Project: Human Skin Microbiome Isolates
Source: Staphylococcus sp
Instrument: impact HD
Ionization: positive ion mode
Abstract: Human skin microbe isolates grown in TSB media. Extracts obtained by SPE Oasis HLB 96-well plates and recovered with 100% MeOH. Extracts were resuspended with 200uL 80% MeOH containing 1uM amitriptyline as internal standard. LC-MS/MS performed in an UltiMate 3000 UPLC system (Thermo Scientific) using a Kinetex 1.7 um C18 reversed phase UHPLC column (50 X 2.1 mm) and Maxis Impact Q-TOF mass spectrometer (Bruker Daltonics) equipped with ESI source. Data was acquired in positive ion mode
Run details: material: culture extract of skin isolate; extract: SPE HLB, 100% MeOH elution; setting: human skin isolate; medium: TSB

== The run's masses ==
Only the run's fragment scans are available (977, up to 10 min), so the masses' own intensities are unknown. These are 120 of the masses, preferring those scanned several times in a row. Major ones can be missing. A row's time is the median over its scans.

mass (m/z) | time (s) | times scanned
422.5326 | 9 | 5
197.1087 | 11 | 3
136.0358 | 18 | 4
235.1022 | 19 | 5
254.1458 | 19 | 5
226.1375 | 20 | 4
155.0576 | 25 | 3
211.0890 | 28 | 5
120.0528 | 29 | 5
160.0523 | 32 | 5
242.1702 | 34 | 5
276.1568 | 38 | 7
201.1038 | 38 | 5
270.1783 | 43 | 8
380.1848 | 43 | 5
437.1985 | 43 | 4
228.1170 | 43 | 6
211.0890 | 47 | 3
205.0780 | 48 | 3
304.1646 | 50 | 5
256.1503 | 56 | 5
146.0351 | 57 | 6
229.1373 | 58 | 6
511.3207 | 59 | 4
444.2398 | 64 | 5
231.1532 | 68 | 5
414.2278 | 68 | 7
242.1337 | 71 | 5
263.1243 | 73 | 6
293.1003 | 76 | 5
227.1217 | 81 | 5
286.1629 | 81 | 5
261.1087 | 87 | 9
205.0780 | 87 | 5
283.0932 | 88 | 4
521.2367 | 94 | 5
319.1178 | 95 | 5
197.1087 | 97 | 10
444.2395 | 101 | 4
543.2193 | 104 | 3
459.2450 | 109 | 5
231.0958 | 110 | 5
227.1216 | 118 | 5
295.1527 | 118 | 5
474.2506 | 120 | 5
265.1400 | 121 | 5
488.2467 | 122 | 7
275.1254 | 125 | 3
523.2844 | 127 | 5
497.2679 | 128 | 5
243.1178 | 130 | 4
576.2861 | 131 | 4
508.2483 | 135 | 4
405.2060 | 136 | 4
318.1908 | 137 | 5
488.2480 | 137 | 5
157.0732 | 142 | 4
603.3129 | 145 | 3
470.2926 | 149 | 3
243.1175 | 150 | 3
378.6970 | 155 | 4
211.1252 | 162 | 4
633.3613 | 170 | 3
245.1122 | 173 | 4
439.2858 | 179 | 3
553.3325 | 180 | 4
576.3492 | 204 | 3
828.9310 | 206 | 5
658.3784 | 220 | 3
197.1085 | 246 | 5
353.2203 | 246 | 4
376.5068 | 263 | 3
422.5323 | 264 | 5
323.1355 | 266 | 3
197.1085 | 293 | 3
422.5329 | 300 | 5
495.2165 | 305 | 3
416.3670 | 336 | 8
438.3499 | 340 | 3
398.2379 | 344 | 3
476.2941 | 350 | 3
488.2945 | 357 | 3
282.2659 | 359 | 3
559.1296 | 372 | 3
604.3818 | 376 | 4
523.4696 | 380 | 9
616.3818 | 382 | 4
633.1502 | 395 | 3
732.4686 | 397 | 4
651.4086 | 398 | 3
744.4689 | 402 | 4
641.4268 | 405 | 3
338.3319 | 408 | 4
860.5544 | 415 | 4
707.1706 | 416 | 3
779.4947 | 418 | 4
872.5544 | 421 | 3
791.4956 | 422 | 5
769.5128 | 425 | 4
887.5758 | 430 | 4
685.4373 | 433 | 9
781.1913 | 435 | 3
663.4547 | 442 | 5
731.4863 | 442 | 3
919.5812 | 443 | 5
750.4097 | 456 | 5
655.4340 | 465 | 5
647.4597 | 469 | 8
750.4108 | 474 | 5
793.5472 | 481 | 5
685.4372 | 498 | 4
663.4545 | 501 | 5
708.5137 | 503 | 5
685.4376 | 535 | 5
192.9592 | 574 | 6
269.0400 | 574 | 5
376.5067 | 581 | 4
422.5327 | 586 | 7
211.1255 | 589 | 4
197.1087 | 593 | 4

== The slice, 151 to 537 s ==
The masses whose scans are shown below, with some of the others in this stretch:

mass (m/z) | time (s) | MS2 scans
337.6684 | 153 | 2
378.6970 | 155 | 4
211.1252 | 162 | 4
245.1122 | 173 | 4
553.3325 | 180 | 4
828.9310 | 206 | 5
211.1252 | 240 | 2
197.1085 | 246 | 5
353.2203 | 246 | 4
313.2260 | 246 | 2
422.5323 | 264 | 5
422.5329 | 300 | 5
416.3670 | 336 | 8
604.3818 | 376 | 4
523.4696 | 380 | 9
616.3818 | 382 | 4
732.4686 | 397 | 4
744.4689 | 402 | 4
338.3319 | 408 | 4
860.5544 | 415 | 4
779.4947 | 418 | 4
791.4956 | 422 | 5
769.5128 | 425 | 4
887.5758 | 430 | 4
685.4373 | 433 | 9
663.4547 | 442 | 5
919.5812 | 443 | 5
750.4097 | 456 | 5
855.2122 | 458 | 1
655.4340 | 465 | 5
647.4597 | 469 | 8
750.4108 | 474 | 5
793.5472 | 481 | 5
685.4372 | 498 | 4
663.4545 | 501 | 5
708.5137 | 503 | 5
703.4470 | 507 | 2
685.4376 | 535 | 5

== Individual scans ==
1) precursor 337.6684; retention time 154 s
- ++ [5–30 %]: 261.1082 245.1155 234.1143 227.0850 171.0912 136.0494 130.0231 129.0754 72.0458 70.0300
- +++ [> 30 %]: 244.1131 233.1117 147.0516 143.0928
Unknown.

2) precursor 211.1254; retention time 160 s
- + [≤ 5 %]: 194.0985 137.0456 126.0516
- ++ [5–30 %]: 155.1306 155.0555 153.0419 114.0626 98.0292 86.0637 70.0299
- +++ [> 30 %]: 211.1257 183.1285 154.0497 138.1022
No annotation.

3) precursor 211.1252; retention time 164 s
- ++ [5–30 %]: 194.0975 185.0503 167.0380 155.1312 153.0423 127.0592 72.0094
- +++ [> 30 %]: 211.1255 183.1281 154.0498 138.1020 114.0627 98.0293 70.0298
Neutral losses: NH3 to 194.0975.

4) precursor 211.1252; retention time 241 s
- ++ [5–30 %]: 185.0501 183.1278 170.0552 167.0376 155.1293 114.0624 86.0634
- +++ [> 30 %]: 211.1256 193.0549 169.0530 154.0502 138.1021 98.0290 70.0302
Unassigned.

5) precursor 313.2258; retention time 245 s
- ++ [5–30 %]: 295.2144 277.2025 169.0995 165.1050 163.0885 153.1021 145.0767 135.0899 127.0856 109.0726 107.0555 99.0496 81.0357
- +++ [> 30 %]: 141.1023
Neutral losses: H2O to 295.2144. Fragments with one fitting formula: 153.1021 C8H13N2O+, 141.1023 C7H13N2O+.

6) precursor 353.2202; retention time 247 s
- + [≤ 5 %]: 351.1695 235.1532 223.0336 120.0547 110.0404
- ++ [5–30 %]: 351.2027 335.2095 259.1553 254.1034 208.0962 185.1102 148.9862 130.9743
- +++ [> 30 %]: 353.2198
Neutral losses: H2O to 335.2095.

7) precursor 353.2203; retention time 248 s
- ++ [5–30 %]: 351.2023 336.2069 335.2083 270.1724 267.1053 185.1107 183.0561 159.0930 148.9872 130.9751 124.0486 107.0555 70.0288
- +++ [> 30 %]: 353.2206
Neutral losses: H2O to 335.2083. Fragments with one fitting formula: 70.0288 C3H4NO+.

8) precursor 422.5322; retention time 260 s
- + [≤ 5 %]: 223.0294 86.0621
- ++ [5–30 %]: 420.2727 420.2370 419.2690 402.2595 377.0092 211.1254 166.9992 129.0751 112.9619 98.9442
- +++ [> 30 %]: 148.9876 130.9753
Reads as inorganic or metal-containing ion. (p = 0.80)

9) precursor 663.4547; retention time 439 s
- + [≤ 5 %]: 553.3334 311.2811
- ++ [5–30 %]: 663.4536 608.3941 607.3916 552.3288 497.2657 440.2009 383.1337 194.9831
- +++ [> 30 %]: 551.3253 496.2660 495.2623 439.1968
Composition C42H64O4P+; not identified further. This scan alone may not settle the call.

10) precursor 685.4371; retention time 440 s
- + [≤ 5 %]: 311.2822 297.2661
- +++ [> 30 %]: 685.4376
Ion formula probably C37H67O7P2+. This scan alone may not settle the call.

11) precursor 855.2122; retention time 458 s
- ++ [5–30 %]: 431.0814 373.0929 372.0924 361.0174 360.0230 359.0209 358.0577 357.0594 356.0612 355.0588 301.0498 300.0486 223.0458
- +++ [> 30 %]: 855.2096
Ion formula probably C42H40NaO18+. This scan alone may not settle the call. (p = 0.78).
Peak assignments:
- 855.2096 C42H40NaO18+ (precursor)
- 431.0814 C17H19O13+
- 373.0929 C19H17O8+
- 361.0174 C14H10NaO10+
- 359.0209 C11H12NaO12+
- 357.0594 C18H13O8+
- 355.0588 C20H12NaO5+
- 300.0486 C12H12O9+•
- 223.0458 C7H11O8+

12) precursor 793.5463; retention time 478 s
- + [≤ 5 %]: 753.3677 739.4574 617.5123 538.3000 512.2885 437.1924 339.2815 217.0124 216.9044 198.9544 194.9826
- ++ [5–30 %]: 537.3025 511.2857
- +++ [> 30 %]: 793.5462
Ion formula probably C43H78NaO11+. This scan alone may not settle the call.

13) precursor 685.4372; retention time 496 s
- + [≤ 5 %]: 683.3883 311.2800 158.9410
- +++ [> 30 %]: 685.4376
Composition C42H63NaO4P+; not identified further. This ion alone may not settle the call.

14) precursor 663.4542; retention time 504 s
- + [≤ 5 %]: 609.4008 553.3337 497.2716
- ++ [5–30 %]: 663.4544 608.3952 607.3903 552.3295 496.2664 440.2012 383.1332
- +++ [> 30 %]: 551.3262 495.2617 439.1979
Composition C42H64O4P+; not identified further. This scan alone may not settle the call.

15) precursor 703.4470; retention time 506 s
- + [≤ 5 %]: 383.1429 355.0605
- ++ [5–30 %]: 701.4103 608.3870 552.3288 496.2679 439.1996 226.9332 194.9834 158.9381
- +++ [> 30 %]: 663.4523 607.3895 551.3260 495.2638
Ion formula probably C42H65NaO5P+. (p = 0.87).
Peak assignments:
- 551.3260 C32H49NaO4P+
- 495.2638 C28H41NaO4P+
- 439.1996 C24H33NaO4P+

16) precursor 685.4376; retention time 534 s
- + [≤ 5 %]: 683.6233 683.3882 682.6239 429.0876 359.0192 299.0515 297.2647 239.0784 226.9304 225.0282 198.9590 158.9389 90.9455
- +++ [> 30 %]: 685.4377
Composition C42H63NaO4P+; not identified further. This ion alone may not settle the call.

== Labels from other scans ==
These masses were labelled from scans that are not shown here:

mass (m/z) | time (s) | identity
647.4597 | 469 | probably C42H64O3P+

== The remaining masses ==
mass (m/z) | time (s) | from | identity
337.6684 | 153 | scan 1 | unknown
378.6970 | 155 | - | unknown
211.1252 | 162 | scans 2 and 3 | unknown
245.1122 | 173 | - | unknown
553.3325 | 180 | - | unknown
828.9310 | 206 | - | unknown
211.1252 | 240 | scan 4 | unknown
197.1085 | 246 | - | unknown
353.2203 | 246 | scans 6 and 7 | unknown
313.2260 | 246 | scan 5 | unknown
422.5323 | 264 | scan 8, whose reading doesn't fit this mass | unknown
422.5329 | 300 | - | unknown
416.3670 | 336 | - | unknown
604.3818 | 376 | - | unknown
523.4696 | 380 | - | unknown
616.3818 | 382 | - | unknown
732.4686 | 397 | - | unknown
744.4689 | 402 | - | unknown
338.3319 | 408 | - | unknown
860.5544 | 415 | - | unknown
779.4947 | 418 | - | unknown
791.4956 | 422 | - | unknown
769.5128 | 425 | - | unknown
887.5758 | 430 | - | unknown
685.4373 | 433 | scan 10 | tentatively C37H67O7P2+
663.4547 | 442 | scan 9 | probably C42H64O4P+
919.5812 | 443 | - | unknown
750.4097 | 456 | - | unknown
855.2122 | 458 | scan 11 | tentatively C42H40NaO18+
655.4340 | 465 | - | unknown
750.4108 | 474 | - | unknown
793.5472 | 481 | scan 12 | tentatively C43H78NaO11+
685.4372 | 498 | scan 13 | probably C42H63NaO4P+
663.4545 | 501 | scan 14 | probably C42H64O4P+
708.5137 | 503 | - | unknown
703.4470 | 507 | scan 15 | tentatively C42H65NaO5P+
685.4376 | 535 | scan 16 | probably C42H63NaO4P+